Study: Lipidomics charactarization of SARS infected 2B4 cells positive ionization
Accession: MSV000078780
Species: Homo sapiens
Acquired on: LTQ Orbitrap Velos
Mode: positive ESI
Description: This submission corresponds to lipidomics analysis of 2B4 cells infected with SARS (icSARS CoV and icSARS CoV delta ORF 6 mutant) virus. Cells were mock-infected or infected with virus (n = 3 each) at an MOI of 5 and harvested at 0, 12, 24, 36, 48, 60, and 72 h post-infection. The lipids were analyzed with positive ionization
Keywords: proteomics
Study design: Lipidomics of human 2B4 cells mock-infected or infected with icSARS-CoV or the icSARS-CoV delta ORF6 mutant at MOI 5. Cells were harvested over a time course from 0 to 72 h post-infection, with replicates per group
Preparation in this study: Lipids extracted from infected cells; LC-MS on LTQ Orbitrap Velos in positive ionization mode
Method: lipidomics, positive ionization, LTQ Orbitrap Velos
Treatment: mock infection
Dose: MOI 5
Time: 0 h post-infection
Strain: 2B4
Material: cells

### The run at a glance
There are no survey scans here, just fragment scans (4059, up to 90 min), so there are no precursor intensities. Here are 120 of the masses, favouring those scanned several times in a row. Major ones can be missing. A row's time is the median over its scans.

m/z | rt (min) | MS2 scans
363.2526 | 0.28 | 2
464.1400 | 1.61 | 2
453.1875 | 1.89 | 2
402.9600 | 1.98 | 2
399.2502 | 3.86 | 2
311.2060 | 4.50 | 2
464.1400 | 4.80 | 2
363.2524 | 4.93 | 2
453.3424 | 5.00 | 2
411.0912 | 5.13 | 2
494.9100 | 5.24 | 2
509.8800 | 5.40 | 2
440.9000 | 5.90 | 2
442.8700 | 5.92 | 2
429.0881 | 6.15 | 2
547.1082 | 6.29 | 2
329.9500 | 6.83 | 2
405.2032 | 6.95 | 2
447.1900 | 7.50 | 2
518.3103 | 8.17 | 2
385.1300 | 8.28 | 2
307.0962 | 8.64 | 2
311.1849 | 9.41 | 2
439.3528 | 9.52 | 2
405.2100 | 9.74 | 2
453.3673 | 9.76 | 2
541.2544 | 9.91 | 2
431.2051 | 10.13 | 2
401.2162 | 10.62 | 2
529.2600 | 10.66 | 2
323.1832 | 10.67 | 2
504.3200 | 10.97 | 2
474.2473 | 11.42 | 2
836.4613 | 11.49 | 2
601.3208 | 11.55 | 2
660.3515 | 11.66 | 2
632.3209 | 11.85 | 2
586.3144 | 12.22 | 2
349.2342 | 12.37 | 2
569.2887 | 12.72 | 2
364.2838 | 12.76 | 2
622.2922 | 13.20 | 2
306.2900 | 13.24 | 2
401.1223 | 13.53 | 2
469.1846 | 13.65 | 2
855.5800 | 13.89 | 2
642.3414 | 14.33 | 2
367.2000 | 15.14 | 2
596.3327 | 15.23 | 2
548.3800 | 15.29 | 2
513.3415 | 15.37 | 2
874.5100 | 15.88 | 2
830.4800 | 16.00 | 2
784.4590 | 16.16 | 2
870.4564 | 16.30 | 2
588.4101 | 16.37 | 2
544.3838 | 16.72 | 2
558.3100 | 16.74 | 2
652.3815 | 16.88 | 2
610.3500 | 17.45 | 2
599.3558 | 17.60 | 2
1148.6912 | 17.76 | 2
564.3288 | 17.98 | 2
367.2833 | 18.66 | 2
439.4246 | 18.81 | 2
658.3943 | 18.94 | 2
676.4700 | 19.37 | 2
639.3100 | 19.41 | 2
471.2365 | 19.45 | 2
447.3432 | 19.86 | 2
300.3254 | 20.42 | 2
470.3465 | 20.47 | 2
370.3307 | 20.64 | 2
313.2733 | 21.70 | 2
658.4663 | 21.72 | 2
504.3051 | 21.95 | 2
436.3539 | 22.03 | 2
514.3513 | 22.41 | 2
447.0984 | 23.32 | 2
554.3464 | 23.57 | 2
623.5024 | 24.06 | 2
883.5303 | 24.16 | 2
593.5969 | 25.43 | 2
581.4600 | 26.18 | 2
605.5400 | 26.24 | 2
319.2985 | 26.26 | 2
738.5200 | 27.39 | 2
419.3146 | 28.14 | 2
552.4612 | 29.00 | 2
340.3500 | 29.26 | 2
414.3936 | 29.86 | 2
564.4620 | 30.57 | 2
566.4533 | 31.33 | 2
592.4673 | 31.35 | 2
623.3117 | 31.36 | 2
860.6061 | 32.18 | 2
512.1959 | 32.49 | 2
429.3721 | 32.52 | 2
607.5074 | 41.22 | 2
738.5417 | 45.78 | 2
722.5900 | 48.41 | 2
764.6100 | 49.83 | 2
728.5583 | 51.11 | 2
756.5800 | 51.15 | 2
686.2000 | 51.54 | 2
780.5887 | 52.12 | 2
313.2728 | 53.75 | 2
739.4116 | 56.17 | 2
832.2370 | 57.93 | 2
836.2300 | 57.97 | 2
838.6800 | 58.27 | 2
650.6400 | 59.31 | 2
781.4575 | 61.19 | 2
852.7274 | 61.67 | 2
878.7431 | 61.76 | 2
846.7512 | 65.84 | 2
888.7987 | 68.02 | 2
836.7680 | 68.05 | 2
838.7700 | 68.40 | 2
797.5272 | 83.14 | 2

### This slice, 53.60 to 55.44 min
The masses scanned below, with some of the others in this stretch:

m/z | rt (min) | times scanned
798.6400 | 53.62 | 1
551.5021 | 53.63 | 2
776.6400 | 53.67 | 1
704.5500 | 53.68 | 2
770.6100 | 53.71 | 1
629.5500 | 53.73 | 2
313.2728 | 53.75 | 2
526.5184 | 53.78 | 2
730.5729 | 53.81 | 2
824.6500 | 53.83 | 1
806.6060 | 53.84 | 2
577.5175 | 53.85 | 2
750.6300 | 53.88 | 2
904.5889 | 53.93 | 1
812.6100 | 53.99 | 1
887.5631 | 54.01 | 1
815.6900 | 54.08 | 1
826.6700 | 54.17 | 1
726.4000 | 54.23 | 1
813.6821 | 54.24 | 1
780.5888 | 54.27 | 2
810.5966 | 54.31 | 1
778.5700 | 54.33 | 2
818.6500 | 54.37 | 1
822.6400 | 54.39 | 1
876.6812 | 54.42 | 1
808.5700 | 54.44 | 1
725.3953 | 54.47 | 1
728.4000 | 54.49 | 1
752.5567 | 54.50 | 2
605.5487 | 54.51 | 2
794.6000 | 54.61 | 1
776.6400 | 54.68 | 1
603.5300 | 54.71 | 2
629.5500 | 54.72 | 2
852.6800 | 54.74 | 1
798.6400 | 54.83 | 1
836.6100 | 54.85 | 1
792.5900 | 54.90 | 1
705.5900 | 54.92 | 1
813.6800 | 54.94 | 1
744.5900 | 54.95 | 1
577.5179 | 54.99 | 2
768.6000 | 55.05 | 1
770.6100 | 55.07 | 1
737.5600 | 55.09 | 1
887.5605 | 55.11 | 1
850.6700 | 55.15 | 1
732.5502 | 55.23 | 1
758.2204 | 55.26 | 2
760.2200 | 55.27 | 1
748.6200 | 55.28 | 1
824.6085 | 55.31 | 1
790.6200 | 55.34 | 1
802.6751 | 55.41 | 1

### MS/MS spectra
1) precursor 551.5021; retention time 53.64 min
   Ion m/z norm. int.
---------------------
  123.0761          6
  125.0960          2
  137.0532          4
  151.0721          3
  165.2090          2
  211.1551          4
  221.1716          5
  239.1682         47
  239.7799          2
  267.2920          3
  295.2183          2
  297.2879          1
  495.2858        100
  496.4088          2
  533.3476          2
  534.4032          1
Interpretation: Composition C35H67O4+; not identified further. This scan alone may not settle the call. Some main peaks are unassigned, so the spectrum may be mixed.

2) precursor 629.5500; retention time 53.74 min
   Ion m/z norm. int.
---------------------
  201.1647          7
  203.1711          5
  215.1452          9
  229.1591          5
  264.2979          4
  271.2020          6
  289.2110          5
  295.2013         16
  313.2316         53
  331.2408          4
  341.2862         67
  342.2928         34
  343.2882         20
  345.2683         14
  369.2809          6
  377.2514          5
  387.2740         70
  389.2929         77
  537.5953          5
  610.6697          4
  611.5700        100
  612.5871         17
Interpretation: Composition C41H73O4+; not identified further. This scan alone may not settle the call. Some main peaks are unassigned, so the spectrum may be mixed.

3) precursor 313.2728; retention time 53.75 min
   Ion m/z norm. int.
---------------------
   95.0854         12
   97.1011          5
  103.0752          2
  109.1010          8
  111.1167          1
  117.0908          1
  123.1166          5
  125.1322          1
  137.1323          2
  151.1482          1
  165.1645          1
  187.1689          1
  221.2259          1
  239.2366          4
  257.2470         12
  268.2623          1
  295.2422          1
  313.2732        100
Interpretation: Composition C19H37O3+; not identified further. (p = 1.00). Likely class: Glycerolipids.
Annotated peaks:
- 313.2732 C19H37O3+ (precursor)
- 257.2470 C16H33O2+ (C3H4O lost)
- 239.2366 C16H31O+ (C3H6O2 lost)
- 221.2259 C16H29+ (C3H8O3 lost)
- 187.1689 C11H23O2+
- 165.1645 C12H21+
- 151.1482 C11H19+
- 137.1323 C10H17+
- 125.1322 C9H17+
- 123.1166 C9H15+
- 117.0908 C6H13O2+
- 111.1167 C8H15+
- 109.1010 C8H13+
- 103.0752 C5H11O2+
- 97.1011 C7H13+
- 95.0854 C7H11+

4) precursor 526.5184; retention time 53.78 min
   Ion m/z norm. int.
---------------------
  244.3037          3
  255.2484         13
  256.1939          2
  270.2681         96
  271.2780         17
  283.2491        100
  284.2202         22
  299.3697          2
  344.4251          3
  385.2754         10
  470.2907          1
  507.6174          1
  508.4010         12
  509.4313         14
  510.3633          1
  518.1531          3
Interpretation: Tentative composition C33H68NO3+.

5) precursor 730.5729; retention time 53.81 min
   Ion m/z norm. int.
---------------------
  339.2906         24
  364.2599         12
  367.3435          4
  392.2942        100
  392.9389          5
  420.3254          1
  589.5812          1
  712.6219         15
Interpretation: Composition C41H81NO7P+; not identified further. (p = 0.98). Likely class: Glycerophospholipids.
Annotated peaks:
- 392.2942 C27H38NO+
- 364.2599 C18H39NO4P+
- 339.2906 C24H37N+•

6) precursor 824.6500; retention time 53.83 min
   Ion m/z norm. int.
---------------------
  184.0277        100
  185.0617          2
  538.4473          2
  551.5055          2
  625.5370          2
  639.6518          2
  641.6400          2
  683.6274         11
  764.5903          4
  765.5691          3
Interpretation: Tentative composition C48H91NO7P+. This scan alone may not settle the call. (p = 0.76).
Annotated peaks:
- 184.0277 C8H9O3P+•

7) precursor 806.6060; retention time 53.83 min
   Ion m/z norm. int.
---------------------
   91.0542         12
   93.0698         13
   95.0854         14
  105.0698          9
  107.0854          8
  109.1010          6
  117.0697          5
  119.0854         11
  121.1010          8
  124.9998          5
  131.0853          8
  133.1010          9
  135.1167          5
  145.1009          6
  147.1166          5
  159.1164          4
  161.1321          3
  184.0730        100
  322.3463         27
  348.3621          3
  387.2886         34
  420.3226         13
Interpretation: Tentative composition C47H85NO7P+. (p = 0.69).
Annotated peaks:
- 420.3226 C22H47NO4P+
- 387.2886 C25H39O3+
- 322.3463 C22H44N+
- 184.0730 C5H15NO4P+
- 159.1164 C12H15+
- 147.1166 C11H15+
- 145.1009 C11H13+
- 135.1167 C10H15+
- 133.1010 C10H13+
- 131.0853 C10H11+
- 124.9998 C2H6O4P+
- 121.1010 C9H13+
- 119.0854 C9H11+
- 117.0697 C9H9+
- 109.1010 C8H13+
- 107.0854 C8H11+
- 105.0698 C8H9+
- 95.0854 C7H11+
- 93.0698 C7H9+
- 91.0542 C7H7+

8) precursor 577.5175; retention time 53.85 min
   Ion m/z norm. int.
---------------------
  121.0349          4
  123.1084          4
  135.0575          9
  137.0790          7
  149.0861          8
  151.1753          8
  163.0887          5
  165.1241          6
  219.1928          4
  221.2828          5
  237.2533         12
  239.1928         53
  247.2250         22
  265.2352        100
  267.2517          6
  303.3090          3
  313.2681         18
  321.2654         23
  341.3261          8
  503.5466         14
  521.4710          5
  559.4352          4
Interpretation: Tentative composition C37H69O4+. This scan alone may not settle the call. Some main peaks are unassigned, so the spectrum may be mixed.

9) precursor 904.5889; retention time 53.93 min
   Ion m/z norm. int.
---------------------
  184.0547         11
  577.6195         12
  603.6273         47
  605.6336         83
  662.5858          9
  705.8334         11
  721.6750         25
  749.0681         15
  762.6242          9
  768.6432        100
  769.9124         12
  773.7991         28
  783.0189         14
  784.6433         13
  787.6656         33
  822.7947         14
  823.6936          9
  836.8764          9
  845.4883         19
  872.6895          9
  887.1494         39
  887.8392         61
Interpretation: Tentative composition C47H87NO13P+. Some main peaks are unassigned, so the spectrum may be mixed.

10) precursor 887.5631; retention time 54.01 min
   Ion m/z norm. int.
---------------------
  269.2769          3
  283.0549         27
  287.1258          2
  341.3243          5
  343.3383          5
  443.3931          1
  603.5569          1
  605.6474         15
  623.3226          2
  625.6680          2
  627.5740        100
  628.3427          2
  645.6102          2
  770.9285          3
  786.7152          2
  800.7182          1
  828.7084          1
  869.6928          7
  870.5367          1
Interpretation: Tentative composition C47H84O13P+. This scan alone may not settle the call.

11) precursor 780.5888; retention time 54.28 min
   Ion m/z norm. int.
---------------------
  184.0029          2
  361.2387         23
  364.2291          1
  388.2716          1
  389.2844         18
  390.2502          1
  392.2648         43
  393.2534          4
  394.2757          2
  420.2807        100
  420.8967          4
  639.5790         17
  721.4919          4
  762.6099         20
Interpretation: Tentative composition C45H83NO7P+. This scan alone may not settle the call. (p = 0.69).
Annotated peaks:
- 389.2844 C28H37O+
- 361.2387 C25H31NO+•

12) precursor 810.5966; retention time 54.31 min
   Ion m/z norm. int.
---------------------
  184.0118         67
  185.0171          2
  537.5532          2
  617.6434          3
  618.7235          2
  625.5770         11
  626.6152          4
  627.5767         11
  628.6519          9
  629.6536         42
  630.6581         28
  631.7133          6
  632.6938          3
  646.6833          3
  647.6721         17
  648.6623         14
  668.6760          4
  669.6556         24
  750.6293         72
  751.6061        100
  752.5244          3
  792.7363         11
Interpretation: Tentative composition C46H85NO8P+. This scan alone may not settle the call.

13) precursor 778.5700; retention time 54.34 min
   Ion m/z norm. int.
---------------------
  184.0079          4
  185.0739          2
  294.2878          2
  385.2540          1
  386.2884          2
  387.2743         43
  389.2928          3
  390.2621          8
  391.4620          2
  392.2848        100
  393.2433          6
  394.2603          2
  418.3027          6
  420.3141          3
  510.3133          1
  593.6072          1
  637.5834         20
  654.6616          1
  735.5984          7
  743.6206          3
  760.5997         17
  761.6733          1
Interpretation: Tentative composition C45H81NO7P+. This scan alone may not settle the call. (p = 0.65).
Annotated peaks:
- 393.2433 C26H33O3+
- 390.2621 C23H36NO4+

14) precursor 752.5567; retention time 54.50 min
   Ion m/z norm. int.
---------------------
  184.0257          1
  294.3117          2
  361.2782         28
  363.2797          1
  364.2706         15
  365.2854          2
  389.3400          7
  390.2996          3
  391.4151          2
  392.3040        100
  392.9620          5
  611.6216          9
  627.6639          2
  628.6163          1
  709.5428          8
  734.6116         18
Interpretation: Tentative composition C43H79NO7P+. (p = 0.74). Likely class: Glycerophospholipids.
Annotated peaks:
- 389.3400 C26H45O2+

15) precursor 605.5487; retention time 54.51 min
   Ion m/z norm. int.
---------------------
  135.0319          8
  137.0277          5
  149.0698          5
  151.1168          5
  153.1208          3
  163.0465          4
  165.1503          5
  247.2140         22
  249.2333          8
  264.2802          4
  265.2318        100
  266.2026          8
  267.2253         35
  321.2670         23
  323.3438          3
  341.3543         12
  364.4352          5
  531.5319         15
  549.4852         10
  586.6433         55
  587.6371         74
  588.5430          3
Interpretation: Composition C39H73O4+; not identified further. This scan alone may not settle the call. Some main peaks are unassigned, so the spectrum may be mixed.

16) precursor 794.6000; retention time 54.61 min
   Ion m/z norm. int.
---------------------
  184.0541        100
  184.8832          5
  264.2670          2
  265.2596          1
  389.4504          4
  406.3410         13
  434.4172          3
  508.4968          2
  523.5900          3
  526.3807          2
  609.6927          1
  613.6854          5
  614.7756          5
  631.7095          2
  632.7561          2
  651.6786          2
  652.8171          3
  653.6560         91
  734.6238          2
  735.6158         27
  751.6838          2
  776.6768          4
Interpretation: Tentative composition C46H85NO7P+. Some main peaks are unassigned, so the spectrum may be mixed.

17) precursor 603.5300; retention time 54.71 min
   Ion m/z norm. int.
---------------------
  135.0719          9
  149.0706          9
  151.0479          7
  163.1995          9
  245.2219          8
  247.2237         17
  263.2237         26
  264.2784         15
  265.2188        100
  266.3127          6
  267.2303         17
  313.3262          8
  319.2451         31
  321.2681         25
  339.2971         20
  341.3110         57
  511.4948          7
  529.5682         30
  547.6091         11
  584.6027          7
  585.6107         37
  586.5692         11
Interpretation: Tentative composition C39H71O4+. This scan alone may not settle the call.

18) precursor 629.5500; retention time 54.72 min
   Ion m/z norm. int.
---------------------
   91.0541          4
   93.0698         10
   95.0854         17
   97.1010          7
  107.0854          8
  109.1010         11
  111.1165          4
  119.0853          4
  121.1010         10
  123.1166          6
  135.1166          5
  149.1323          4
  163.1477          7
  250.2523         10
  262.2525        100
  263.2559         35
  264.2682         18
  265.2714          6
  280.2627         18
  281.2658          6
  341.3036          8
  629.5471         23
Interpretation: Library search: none. No formula scored well. Low-mass fragments fit 163.1477 C12H19+, 135.1166 C10H15+, 123.1166 C9H15+, 121.1010 C9H13+, 109.1010 C8H13+, 107.0854 C8H11+, 97.1010 C7H13+, 95.0854 C7H11+, 93.0698 C7H9+.

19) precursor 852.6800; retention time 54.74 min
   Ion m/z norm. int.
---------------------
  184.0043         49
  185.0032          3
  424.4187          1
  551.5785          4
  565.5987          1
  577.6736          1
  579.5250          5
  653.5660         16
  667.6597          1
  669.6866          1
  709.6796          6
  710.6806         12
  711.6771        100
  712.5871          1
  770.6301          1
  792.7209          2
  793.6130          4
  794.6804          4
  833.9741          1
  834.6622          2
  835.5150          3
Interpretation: Likely formula C50H94NO7P ([M+H]+, ion C50H95NO7P+). This scan alone may not settle the call. (p = 0.78).
Annotated peaks:
- 794.6804 C48H93NO5P+ (C2H2O2 lost)
- 711.6771 C45H92O3P+
- 710.6806 C48H88NO2+

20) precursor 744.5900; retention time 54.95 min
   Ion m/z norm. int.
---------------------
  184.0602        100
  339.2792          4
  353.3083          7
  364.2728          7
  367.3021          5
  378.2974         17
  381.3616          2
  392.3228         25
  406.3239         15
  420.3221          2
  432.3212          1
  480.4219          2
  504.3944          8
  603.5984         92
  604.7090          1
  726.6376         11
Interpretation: Tentative composition C42H83NO7P+. This scan alone may not settle the call. (p = 0.66).
Annotated peaks:
- 184.0602 C8H10NO4+

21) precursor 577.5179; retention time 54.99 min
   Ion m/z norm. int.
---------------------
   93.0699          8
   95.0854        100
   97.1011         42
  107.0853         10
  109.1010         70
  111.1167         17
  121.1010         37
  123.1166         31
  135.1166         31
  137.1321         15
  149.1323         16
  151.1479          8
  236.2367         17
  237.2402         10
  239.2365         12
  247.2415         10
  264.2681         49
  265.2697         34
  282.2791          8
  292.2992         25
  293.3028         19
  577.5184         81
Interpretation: Tentative composition C37H69O4+.
Annotated peaks:
- 577.5184 C37H69O4+ (precursor)
- 247.2415 C18H31+
- 239.2365 C16H31O+
- 151.1479 C11H19+
- 149.1323 C11H17+
- 137.1321 C10H17+
- 135.1166 C10H15+
- 123.1166 C9H15+
- 121.1010 C9H13+
- 111.1167 C8H15+
- 109.1010 C8H13+
- 107.0853 C8H11+
- 97.1011 C7H13+
- 95.0854 C7H11+
- 93.0699 C7H9+

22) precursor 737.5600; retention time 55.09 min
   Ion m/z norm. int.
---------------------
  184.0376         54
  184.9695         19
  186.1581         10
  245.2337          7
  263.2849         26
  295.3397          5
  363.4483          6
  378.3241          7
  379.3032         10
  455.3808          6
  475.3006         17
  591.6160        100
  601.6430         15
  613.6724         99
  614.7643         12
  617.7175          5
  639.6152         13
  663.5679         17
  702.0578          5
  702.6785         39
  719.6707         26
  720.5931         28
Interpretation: Tentative composition C42H78N2O6P+. This scan alone may not settle the call. Some main peaks are unassigned, so the spectrum may be mixed.

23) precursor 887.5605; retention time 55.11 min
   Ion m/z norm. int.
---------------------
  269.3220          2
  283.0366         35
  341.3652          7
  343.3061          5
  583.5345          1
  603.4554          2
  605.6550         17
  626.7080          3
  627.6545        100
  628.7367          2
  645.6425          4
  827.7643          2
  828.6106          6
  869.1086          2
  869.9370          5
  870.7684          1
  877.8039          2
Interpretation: Composition C45H85NaO13P+; not identified further. This scan alone may not settle the call. Some main peaks are unassigned, so the spectrum may be mixed.

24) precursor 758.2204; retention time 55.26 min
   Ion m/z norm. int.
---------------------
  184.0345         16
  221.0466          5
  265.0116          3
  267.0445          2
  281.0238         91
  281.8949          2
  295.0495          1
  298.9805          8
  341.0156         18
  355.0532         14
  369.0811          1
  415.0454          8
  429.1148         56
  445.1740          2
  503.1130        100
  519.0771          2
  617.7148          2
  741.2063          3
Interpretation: Likely siloxane background ion. This scan alone may not settle the call. (p = 0.93)

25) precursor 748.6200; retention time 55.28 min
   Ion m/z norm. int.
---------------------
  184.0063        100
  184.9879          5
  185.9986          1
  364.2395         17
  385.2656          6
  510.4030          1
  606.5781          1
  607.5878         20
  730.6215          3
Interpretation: Tentative composition C42H87NO7P+. This scan alone may not settle the call.

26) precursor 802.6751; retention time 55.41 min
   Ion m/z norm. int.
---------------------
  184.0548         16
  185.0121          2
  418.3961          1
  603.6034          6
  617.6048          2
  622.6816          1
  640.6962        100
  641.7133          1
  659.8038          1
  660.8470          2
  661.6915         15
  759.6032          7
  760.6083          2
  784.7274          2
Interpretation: Tentative composition C46H92NO9+. This scan alone may not settle the call.

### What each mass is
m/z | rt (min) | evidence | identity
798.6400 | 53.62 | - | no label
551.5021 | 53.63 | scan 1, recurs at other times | probably C35H67O4+ (the spectrum may be mixed) (perhaps background, or a peak's tail)
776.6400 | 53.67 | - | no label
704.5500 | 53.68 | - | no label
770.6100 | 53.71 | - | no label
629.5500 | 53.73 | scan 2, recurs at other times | probably C41H73O4+ (the spectrum may be mixed) (perhaps background, or a peak's tail)
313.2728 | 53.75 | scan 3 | C19H37O3+
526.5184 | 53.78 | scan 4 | tentatively C33H68NO3+
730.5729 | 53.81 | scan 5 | C41H81NO7P+
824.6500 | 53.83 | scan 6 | tentatively C48H91NO7P+
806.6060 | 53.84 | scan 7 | tentatively C47H85NO7P+
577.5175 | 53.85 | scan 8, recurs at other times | tentatively C37H69O4+ (the spectrum may be mixed) (perhaps background, or a peak's tail)
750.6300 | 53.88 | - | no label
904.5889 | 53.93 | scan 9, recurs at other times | tentatively C47H87NO13P+ (the spectrum may be mixed) (perhaps background, or a peak's tail)
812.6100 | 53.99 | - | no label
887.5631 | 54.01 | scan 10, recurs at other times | tentatively C47H84O13P+ (perhaps background, or a peak's tail)
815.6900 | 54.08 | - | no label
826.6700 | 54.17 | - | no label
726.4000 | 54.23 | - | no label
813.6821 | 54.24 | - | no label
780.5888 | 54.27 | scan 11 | tentatively C45H83NO7P+
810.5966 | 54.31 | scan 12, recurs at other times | tentatively C46H85NO8P+ (perhaps background, or a peak's tail)
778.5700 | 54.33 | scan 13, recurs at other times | tentatively C45H81NO7P+ (perhaps background, or a peak's tail)
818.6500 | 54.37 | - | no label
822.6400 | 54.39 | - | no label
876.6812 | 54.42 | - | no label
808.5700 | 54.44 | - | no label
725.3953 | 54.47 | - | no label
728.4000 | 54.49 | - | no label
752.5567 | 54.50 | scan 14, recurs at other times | tentatively C43H79NO7P+ (perhaps background, or a peak's tail)
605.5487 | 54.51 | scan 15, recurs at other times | probably C39H73O4+ (the spectrum may be mixed) (perhaps background, or a peak's tail)
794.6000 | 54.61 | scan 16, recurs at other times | tentatively C46H85NO7P+ (the spectrum may be mixed) (perhaps background, or a peak's tail)
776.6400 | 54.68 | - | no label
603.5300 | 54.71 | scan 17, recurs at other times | tentatively C39H71O4+ (perhaps background, or a peak's tail)
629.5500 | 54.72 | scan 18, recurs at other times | no label (perhaps background, or a peak's tail)
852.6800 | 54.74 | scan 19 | probably C50H94NO7P [M+H]+
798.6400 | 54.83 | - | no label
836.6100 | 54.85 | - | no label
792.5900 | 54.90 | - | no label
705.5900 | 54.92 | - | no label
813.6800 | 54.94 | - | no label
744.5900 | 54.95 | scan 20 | tentatively C42H83NO7P+
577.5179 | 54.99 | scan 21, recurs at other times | tentatively C37H69O4+ (perhaps background, or a peak's tail)
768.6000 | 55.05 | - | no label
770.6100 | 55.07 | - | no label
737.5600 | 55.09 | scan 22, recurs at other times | tentatively C42H78N2O6P+ (the spectrum may be mixed) (perhaps background, or a peak's tail)
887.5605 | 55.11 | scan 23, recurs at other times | probably C45H85NaO13P+ (the spectrum may be mixed) (perhaps background, or a peak's tail)
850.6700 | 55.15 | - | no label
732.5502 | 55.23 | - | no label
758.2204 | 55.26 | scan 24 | probably a siloxane background ion
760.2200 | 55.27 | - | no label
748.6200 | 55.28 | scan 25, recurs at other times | tentatively C42H87NO7P+ (perhaps background, or a peak's tail)
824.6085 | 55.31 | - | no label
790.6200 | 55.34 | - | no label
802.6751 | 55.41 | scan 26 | tentatively C46H92NO9+